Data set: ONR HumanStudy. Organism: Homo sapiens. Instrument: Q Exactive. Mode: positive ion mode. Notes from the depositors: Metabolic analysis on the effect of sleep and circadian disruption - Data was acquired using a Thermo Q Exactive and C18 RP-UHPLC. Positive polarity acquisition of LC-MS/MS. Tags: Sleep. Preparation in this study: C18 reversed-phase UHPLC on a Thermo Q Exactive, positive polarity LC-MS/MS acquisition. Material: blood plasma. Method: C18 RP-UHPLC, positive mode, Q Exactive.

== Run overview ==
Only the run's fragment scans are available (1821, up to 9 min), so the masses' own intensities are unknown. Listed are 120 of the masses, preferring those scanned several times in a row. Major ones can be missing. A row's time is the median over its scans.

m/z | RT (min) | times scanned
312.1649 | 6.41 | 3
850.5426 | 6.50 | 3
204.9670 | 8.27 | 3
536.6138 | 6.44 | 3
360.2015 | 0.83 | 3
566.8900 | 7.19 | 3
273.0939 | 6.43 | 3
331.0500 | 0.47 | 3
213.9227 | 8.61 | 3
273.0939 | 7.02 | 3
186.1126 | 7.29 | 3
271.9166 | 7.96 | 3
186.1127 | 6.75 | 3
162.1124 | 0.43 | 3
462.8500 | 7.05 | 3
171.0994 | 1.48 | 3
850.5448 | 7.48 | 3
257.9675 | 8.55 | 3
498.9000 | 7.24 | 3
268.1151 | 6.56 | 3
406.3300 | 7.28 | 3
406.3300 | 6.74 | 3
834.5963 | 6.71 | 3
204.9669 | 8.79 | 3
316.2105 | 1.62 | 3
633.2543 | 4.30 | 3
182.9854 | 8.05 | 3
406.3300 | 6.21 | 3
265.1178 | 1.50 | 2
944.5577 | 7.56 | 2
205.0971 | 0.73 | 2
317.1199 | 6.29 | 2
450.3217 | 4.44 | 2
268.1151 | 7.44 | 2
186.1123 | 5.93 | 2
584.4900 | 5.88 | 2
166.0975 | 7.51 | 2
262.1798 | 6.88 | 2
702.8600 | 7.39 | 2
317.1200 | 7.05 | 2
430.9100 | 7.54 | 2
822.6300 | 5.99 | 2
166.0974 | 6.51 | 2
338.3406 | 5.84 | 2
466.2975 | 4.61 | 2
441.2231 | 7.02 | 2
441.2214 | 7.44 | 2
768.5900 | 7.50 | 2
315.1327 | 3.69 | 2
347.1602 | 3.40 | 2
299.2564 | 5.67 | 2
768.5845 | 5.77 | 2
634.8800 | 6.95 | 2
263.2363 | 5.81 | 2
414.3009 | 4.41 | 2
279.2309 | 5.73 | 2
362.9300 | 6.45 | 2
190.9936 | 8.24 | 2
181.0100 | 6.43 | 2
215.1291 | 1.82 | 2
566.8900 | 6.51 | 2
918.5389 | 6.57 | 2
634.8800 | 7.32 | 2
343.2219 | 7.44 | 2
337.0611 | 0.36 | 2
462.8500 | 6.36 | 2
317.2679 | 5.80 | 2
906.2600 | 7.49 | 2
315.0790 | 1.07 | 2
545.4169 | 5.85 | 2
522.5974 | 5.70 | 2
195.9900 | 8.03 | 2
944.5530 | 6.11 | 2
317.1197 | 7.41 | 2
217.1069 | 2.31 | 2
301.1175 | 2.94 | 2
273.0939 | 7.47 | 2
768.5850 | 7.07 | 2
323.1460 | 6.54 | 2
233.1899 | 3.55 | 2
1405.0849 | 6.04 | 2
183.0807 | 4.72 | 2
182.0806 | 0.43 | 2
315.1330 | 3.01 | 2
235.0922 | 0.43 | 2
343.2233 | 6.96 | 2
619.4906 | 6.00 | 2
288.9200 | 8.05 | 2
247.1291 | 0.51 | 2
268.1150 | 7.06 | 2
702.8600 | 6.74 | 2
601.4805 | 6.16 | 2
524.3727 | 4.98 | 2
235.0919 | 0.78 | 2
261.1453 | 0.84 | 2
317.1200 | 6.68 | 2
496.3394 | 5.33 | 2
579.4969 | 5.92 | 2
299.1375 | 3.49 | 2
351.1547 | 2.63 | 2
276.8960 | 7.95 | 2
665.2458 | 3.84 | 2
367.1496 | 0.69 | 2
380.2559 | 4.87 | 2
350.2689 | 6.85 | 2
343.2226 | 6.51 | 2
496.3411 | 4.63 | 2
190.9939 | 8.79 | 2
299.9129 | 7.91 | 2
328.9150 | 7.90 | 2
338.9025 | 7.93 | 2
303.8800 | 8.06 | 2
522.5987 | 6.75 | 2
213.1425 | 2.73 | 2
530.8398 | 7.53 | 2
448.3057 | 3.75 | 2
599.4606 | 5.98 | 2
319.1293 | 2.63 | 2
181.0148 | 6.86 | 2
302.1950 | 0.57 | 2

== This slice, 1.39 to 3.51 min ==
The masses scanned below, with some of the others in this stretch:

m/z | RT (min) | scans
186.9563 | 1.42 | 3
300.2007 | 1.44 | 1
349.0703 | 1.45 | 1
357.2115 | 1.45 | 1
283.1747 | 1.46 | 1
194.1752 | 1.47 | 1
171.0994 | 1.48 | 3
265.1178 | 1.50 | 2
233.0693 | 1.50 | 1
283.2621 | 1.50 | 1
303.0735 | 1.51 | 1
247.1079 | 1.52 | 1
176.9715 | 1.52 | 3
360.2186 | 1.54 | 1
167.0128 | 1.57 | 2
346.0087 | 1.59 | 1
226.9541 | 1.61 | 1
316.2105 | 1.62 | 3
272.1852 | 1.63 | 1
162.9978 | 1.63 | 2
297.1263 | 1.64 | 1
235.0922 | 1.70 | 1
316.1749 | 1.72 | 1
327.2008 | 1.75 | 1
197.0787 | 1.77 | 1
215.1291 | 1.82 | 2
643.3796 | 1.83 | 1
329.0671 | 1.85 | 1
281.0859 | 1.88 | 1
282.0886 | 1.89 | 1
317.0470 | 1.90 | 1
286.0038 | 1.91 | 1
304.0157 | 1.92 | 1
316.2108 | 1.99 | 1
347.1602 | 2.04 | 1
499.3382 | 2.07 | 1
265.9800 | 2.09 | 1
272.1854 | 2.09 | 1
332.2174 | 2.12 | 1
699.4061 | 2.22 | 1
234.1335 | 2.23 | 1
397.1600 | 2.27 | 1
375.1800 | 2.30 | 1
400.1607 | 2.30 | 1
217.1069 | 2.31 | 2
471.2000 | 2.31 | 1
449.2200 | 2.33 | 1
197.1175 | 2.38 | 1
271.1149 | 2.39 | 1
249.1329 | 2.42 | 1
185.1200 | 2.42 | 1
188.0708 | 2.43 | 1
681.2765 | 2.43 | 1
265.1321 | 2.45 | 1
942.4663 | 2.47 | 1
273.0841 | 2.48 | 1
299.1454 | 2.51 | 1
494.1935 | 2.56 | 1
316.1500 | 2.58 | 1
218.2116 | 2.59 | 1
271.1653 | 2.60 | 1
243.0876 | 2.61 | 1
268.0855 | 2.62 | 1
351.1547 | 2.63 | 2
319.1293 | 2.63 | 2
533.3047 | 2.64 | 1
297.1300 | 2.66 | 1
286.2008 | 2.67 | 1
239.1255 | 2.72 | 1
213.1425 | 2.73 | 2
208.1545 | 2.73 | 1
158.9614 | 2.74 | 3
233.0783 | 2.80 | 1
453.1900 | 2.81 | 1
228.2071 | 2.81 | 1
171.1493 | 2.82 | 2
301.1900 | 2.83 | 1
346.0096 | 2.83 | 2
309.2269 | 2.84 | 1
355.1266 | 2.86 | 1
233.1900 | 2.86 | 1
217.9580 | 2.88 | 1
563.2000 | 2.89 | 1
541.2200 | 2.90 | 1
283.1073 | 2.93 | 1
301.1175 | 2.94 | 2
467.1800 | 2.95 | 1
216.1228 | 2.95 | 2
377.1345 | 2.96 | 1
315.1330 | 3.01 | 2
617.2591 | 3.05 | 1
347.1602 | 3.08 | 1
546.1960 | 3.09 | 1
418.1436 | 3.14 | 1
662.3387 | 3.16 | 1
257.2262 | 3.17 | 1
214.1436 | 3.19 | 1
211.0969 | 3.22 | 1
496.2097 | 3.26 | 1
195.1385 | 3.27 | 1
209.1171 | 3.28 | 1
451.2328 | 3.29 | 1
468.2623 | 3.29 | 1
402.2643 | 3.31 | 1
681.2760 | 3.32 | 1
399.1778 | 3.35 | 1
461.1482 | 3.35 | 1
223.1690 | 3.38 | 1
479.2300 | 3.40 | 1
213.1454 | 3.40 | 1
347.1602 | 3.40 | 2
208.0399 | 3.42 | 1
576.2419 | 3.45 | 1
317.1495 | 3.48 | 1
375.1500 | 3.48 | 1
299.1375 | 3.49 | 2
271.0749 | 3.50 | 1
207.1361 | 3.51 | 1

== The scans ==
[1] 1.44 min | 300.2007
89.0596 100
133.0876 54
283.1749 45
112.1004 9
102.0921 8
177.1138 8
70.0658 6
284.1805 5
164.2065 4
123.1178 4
Ion formula C12H30NO7+; adduct and structure open. Class: Organooxygen compounds.
Peaks:
  89.0596 = C4H9O2+
  283.1749 = C12H27O7+ (NH3 lost)

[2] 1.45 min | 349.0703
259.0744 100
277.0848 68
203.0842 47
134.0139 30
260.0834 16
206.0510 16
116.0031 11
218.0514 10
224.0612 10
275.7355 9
Candidate ion formulas, none certain: C12H17N2O8S+ 0.43.

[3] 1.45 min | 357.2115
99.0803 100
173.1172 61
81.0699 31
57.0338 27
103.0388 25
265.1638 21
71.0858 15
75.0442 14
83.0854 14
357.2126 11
[M+H]+ of C15H32O9; best candidate, uncertain: CCC(COCC(O)CO)(COCC(O)CO)COCC(O)CO. Class: Glycerolipids.
Structure candidates for C15H32O9 [M+H]+, most likely first:
  CCC(COCC(O)CO)(COCC(O)CO)COCC(O)CO (54%)
  3-[5,6-bis(2,3-dihydroxypropoxy)hexoxy]propane-1,2-diol, OCC(O)COCCCCC(COCC(O)CO)OCC(O)CO (4%)
  CCC(COC(CO)CO)(COC(CO)CO)COC(CO)CO (in silico) (4%)
  something else (38%)
Peaks:
  57.0338 = C3H5O+
  71.0858 = C5H11+
  75.0442 = C3H7O2+
  81.0699 = C6H9+
  83.0854 = C6H11+
  99.0803 = C6H11O+
  103.0388 = C4H7O3+
  173.1172 = C9H17O3+
  265.1638 = C12H25O6+ (C3H8O3 lost)
  357.2126 = C15H33O9+ (precursor)

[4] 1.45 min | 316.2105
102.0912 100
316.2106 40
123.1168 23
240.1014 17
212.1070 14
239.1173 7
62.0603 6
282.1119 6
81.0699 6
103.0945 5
Tentative composition C16H30NO5+. This scan alone may not settle the call.
Peaks:
  62.0603 = C2H8NO+
  81.0699 = C6H9+
  102.0912 = C5H12NO+
  123.1168 = C9H15+
  316.2106 = C16H30NO5+ (precursor)

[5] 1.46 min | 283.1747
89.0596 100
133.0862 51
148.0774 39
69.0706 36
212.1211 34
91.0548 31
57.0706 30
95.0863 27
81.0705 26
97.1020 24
Likely Hexaethylene glycol, OCCOCCOCCOCCOCCOCCO (C12H26O7, [M+H]+). This scan alone may not settle the call.
Structure candidates for C12H26O7 [M+H]+, most likely first:
  Hexaethylene glycol, OCCOCCOCCOCCOCCOCCO (78%)
  something else (22%)
Peaks:
  57.0706 = C4H9+
  69.0706 = C5H9+
  81.0705 = C6H9+
  89.0596 = C4H9O2+
  91.0548 = C7H7+
  95.0863 = C7H11+
  97.1020 = C7H13+
  133.0862 = C6H13O3+

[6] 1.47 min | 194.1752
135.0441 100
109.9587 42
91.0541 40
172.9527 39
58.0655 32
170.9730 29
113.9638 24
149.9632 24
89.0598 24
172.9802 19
Tentative composition C9H24NO3+. This spectrum alone may not be enough to confirm it.

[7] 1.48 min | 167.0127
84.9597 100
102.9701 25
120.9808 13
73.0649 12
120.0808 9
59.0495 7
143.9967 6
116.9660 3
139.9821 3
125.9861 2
Likely inorganic or metal-containing ion.

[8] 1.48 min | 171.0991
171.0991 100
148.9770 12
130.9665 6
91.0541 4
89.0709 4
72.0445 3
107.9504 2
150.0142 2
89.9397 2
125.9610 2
Unknown.

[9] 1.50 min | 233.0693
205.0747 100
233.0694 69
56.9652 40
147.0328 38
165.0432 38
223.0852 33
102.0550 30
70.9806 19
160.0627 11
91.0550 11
Probably not a sample metabolite as such: calcium adduct ion, CaC8H17O5+.

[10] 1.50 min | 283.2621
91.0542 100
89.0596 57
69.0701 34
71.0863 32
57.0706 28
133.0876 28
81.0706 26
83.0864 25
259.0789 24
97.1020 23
Ion formula C18H35O2+; adduct and structure open.
Peaks:
  57.0706 = C4H9+
  69.0701 = C5H9+
  71.0863 = C5H11+
  81.0706 = C6H9+
  83.0864 = C6H11+
  91.0542 = C7H7+
  97.1020 = C7H13+

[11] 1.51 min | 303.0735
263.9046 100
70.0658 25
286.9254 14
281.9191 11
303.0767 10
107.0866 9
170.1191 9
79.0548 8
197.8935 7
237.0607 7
Ion formula C13H16KN2O4+; adduct and structure open. This ion alone may not settle the call. Much of the strong signal is not assigned to this ion.

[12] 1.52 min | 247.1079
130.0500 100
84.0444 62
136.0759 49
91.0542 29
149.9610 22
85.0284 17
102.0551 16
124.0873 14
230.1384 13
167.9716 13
Likely Phenylacetylglutamine, NC(=O)CCC(NC(=O)Cc1ccccc1)C(=O)O (C13H16N2O4, [M+H-H2O]+). Class: Carboxylic acids and derivatives.
Structure candidates, most likely first:
  Phenylacetylglutamine, NC(=O)CCC(NC(=O)Cc1ccccc1)C(=O)O as [M+H-H2O]+ (87%)
  Antineoplaston A10, O=C1CCC(NC(=O)Cc2ccccc2)C(=O)N1 as [M+H]+ (7%)
  something else (6%)
Peaks:
  84.0444 = C4H6NO+
  85.0284 = C4H5O2+
  91.0542 = C7H7+ benzyl/tropylium
  102.0551 = C4H8NO2+
  130.0500 = C5H8NO3+
  136.0759 = C8H10NO+

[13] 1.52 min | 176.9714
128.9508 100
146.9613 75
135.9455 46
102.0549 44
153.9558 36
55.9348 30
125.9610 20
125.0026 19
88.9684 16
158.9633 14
Likely inorganic or metal-containing ion.

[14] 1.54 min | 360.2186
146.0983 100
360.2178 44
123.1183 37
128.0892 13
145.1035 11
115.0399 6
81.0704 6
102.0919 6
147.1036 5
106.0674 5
Small ions: 115.0399 C5H7O3+, 102.0919 C5H12NO+, 81.0704 C6H9+.

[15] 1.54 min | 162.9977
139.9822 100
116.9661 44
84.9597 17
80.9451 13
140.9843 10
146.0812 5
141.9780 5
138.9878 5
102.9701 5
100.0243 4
Likely inorganic or metal-containing ion. This scan alone may not settle the call.

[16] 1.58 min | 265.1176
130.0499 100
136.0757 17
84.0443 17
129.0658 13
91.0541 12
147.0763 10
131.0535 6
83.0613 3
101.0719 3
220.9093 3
Level 2: Phenylacetylglutamine | C13H16N2O4 | [M+H]+ | NC(=O)CCC(NC(=O)Cc1ccccc1)C(=O)O. (Organic acids and derivatives > Carboxylic acids and derivatives).
Peaks:
  83.0613 = C4H7N2+
  84.0443 = C4H6NO+
  91.0541 = C7H7+ benzyl/tropylium
  101.0719 = C4H9N2O+
  129.0658 = C5H9N2O2+
  130.0499 = C5H8NO3+
  136.0757 = C8H10NO+
  147.0763 = C5H11N2O3+

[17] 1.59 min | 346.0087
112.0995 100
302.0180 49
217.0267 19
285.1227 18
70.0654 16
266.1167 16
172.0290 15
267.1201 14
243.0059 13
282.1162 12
Losses from the precursor: CO2 to 302.0180. Small ions: 70.0654 C4H8N+.

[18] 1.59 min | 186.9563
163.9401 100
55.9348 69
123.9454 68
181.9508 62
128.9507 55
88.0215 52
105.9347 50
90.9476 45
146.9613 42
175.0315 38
Likely inorganic or metal-containing ion.

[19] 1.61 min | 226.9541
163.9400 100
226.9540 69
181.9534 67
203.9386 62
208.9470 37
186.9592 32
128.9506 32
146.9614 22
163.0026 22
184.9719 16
Likely salt cluster ion.

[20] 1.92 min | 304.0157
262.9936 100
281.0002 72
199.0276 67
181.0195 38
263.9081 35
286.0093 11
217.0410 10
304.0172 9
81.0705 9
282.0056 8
Small ions: 81.0705 C6H9+.

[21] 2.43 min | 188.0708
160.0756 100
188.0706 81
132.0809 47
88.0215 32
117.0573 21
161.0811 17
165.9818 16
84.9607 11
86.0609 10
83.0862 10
Ion formula C11H10NO2+; adduct and structure open.
Peaks:
  117.0573 = C8H7N+•
  132.0809 = C9H10N+ (C2O2 lost)
  160.0756 = C10H10NO+ (CO lost)
  188.0706 = C11H10NO2+ (precursor)

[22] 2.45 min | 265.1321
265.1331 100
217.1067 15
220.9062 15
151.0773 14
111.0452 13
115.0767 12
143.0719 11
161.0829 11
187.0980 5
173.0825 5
Not annotated.

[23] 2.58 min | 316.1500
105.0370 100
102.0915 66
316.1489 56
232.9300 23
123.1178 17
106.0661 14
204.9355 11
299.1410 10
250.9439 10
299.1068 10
Small ions: 106.0661 C7H8N+, 102.0915 C5H12NO+.

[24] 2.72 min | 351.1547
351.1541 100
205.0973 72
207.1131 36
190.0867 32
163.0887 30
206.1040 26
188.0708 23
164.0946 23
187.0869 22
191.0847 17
Losses from the precursor: C6H10O4 to 205.0973.

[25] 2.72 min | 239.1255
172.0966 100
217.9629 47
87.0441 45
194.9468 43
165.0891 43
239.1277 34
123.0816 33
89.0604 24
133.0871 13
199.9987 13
Tentative composition C11H20NaO4+. This spectrum alone may not be enough to confirm it.

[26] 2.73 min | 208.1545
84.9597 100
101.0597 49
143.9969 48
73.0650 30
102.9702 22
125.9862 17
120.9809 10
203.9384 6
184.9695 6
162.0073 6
C9H22NO4+; most likely C9H18O4 as [M+NH4]+. No structure assigned. Much of the strong signal is not assigned to this ion.

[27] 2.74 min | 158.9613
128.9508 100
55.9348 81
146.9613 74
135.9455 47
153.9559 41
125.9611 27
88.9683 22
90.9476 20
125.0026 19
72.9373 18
Likely salt cluster ion.

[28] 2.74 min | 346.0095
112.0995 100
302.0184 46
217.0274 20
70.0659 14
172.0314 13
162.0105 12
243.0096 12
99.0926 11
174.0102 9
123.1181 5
Losses from the precursor: CO2 to 302.0184. Small ions: 99.0926 C5H11N2+, 70.0659 C4H8N+.

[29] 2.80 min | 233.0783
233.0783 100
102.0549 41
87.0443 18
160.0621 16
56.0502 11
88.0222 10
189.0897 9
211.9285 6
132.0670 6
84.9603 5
Ion formula C11H14NaO4+; adduct and structure open. This ion alone may not settle the call.

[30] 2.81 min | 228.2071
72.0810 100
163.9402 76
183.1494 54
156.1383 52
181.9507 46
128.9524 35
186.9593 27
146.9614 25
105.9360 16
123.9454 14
Tentative composition C12H26N3O+. This scan alone may not settle the call.

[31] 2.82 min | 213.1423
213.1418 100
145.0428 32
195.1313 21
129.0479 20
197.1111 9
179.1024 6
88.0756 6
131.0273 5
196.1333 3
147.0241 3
Losses from the precursor: H2O to 195.1313.

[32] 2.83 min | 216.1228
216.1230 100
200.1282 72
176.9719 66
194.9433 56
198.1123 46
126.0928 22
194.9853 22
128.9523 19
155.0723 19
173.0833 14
Tentative composition C10H18NO4+. This scan alone may not settle the call.

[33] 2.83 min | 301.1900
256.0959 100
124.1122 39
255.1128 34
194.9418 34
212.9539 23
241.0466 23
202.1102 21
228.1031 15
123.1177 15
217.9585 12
Small ions: 124.1122 C8H14N+, 123.1177 C9H15+.

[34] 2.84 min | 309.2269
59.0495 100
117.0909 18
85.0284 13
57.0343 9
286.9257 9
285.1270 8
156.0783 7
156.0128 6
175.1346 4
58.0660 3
[M+H]+ of C15H32O6; best candidate, uncertain: PPG (5), CC(O)COC(C)COC(C)COC(C)COC(C)CO. Class: Organooxygen compounds.
Structure candidates for C15H32O6 [M+H]+, most likely first:
  PPG (5), CC(O)COC(C)COC(C)COC(C)COC(C)CO (58%)
  CC(O)COCC(C)OC(C)COCC(C)OC(C)CO (3%)
  something else (39%)
Peaks:
  57.0343 = C3H5O+
  59.0495 = C3H7O+
  85.0284 = C4H5O2+
  117.0909 = C6H13O2+

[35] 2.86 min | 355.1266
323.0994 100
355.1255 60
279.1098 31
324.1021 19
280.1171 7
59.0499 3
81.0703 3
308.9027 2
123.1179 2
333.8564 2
C17H20N2NaO5+; most likely C17H20N2O5 as [M+Na]+. No structure assigned.
Peaks:
  279.1098 = C15H16N2NaO2+ (C2H4O3 lost)
  323.0994 = C16H16N2NaO4+ (CH4O lost)
  355.1255 = C17H20N2NaO5+ (precursor)

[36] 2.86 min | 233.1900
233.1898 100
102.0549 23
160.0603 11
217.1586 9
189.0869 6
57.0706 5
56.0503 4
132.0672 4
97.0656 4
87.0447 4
Tentative composition C16H25O+. This spectrum alone may not be enough to confirm it.

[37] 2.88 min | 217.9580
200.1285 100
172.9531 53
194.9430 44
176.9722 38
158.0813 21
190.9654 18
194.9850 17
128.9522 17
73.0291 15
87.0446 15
Likely inorganic or metal-containing ion.

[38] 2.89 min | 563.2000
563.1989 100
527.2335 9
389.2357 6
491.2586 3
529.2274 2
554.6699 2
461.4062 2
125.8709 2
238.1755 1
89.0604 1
Small ions: 89.0604 C4H9O2+.

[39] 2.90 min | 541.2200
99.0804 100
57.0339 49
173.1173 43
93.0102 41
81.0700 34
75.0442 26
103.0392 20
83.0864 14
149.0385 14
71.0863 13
Candidate ion formulas, none certain: C26H38O10P+ 0.16. Small ions: 103.0392 C4H7O3+, 83.0864 C6H11+, 81.0700 C6H9+, 75.0442 C3H7O2+, 71.0863 C5H11+, 57.0339 C3H5O+.

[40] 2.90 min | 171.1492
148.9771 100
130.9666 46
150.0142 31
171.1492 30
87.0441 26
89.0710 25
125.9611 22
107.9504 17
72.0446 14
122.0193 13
Tentative composition C9H19N2O+. Much of the strong signal is not assigned to this ion.

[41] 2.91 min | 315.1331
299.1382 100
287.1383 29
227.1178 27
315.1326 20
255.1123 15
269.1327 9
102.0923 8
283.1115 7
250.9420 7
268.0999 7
Tentative composition C17H19N2O4+. This scan alone may not settle the call.

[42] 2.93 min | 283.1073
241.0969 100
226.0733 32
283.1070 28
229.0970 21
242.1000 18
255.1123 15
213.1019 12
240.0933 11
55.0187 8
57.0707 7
Tentative composition C16H15N2O3+. This ion alone may not settle the call.
Peaks:
  55.0187 = C3H3O+
  57.0707 = C4H9+
  213.1019 = C13H13N2O+ (C3H2O2 lost)
  226.0733 = C13H10N2O2+•
  229.0970 = C13H13N2O2+ (C3H2O lost)
  241.0969 = C14H13N2O2+ (C2H2O lost)
  255.1123 = C15H15N2O2+ (CO lost)
  283.1070 = C16H15N2O3+ (precursor)

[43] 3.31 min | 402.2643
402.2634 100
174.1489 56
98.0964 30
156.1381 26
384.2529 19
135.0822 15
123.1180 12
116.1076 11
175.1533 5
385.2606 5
Losses from the precursor: H2O to 384.2529. Small ions: 116.1076 C6H14NO+, 98.0964 C6H12N+.

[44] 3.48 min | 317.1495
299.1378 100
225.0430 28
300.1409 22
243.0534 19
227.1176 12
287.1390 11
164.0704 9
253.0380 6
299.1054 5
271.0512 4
C17H21N2O4+; most likely C17H20N2O4 as [M+H]+. No structure assigned.
Peaks:
  164.0704 = C9H10NO2+
  227.1176 = C14H15N2O+ (C3H6O3 lost)
  243.0534 = C13H9NO4+•
  287.1390 = C16H19N2O3+ (CH2O lost)
  299.1378 = C17H19N2O3+ (H2O lost)

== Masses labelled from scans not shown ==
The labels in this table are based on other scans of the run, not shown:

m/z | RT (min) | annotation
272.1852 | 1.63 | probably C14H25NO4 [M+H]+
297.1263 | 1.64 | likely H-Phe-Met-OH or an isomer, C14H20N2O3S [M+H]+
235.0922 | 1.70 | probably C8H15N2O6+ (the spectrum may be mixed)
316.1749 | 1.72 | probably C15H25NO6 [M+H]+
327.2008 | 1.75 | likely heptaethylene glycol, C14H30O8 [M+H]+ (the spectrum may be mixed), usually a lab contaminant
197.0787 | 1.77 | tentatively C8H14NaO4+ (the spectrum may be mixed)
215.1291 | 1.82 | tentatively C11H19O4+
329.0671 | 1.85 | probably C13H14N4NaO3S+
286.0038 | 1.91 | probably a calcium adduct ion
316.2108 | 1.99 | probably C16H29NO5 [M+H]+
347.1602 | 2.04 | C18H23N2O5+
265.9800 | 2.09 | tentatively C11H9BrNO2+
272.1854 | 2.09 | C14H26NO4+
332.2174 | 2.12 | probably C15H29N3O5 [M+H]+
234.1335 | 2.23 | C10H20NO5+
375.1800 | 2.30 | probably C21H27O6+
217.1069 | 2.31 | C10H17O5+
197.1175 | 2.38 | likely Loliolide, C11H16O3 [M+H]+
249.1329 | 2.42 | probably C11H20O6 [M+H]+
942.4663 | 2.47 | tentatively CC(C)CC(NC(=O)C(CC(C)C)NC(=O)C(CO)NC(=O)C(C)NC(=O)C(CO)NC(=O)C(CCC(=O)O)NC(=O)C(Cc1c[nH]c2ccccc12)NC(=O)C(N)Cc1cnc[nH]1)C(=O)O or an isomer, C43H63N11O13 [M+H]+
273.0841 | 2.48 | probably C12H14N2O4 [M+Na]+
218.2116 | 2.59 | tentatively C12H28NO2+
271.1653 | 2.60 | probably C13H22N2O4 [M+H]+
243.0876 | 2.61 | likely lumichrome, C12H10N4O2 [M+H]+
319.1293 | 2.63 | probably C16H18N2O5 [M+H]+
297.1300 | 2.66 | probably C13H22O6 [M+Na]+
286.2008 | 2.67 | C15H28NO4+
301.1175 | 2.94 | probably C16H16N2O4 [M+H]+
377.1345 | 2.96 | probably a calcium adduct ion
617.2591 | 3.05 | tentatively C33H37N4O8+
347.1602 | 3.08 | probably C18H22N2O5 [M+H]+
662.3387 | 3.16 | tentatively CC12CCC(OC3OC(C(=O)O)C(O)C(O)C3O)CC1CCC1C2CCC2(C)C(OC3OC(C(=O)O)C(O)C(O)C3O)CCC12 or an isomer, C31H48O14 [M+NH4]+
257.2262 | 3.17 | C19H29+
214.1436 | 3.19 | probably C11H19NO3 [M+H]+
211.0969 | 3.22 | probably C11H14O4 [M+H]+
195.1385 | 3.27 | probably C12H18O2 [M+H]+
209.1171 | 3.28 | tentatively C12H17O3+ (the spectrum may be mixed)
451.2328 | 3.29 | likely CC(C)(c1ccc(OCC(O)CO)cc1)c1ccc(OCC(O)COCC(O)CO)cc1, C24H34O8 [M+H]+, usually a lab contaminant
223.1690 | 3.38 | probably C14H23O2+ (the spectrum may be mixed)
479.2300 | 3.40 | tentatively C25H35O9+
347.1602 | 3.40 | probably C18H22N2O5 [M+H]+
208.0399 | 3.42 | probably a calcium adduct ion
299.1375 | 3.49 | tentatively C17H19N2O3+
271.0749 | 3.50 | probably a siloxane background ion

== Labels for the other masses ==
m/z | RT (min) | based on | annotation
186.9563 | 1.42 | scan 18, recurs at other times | probably an inorganic or metal-containing ion (perhaps background, or a peak's tail)
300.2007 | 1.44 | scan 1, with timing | probably [M+NH4]+ of the molecule that gives 283.1747 (likely Hexaethylene glycol), usually a lab contaminant
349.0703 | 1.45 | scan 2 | unassigned
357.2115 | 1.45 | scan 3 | tentatively CCC(COCC(O)CO)(COCC(O)CO)COCC(O)CO, C15H32O9 [M+H]+, usually a lab contaminant
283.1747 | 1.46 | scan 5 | likely Hexaethylene glycol, C12H26O7 [M+H]+, usually a lab contaminant
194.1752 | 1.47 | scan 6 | tentatively C9H24NO3+
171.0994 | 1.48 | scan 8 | unassigned
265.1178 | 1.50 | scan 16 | putatively Phenylacetylglutamine, C13H16N2O4 [M+H]+
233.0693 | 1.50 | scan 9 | probably a calcium adduct ion
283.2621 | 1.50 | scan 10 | C18H35O2+
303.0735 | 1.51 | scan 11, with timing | probably [M+K]+ of the molecule that gives 265.1178 (putatively Phenylacetylglutamine)
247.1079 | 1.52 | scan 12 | likely Phenylacetylglutamine, C13H16N2O4 [M+H-H2O]+
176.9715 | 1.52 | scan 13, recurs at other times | probably an inorganic or metal-containing ion (perhaps background, or a peak's tail)
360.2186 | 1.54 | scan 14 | unassigned
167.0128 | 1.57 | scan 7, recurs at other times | probably an inorganic or metal-containing ion (perhaps background, or a peak's tail)
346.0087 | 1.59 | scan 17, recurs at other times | unassigned (perhaps background, or a peak's tail)
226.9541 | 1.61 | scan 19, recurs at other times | probably a salt cluster ion (perhaps background, or a peak's tail)
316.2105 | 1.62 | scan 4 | tentatively C16H30NO5+
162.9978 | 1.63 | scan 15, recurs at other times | probably an inorganic or metal-containing ion (perhaps background, or a peak's tail)
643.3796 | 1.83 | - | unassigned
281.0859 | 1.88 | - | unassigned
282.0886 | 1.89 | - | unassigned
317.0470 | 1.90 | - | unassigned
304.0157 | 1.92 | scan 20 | unassigned
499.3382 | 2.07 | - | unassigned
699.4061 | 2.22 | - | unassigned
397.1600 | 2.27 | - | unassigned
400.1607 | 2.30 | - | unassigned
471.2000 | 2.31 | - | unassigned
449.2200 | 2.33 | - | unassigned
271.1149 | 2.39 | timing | probably [M+Na]+ of the molecule that gives 249.1329 (C11H20O6)
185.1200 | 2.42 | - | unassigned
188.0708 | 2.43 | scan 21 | C11H10NO2+
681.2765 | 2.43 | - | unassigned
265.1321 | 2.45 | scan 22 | unassigned
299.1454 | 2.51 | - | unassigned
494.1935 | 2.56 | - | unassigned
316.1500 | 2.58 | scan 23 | unassigned
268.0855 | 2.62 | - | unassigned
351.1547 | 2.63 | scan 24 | unassigned
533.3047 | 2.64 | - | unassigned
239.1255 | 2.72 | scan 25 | tentatively C11H20NaO4+
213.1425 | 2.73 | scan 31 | unassigned
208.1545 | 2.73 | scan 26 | probably C9H18O4 [M+NH4]+ (the spectrum may be mixed)
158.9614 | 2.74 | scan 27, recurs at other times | probably a salt cluster ion (perhaps background, or a peak's tail)
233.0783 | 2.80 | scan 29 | probably C11H14NaO4+
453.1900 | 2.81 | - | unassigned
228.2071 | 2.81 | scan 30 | tentatively C12H26N3O+
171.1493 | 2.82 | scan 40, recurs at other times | tentatively C9H19N2O+ (the spectrum may be mixed) (perhaps background, or a peak's tail)
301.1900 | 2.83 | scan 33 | unassigned
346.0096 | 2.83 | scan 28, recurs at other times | unassigned (perhaps background, or a peak's tail)
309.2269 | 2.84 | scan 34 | tentatively PPG (5), C15H32O6 [M+H]+, usually a lab contaminant
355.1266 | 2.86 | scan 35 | probably C17H20N2O5 [M+Na]+
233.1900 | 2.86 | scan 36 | tentatively C16H25O+
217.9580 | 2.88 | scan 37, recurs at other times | probably an inorganic or metal-containing ion (perhaps background, or a peak's tail)
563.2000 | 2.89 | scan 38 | unassigned
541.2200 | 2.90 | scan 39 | unassigned
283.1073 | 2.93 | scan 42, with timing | probably [M+H-H2O]+ of the molecule that gives 301.1175 (C16H16N2O4)
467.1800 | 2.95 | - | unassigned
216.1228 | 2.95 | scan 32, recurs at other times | tentatively C10H18NO4+ (perhaps background, or a peak's tail)
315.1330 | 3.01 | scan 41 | tentatively C17H19N2O4+
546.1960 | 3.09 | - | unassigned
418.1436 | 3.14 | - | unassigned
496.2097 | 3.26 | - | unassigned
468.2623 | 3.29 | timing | probably [M+NH4]+ of the molecule that gives 451.2328 (C24H34O8), usually a lab contaminant
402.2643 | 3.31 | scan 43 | unassigned
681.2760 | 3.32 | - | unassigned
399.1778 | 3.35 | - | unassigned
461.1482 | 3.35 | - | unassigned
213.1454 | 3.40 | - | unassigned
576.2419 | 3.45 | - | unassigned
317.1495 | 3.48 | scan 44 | probably C17H20N2O4 [M+H]+
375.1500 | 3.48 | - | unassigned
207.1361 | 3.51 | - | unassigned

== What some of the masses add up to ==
- At 1.46 min, 2 masses probably come from one molecule, likely Hexaethylene glycol (C12H26O7), usually a lab contaminant: 283.1747 [M+H]+ and 300.2007 [M+NH4]+.
- At 1.50 min, 2 masses probably come from one molecule, putatively Phenylacetylglutamine (C13H16N2O4): 265.1178 [M+H]+ and 303.0735 [M+K]+.
- At 2.42 min, 2 masses probably come from one molecule, C11H20O6: 249.1329 [M+H]+ and 271.1149 [M+Na]+.
- At 2.94 min, 2 masses probably come from one molecule, C16H16N2O4: 301.1175 [M+H]+ and 283.1073 [M+H-H2O]+.
- At 3.29 min, 2 masses probably come from one molecule, likely CC(C)(c1ccc(OCC(O)CO)cc1)c1ccc(OCC(O)COCC(O)CO)cc1 (C24H34O8), usually a lab contaminant: 451.2328 [M+H]+ and 468.2623 [M+NH4]+.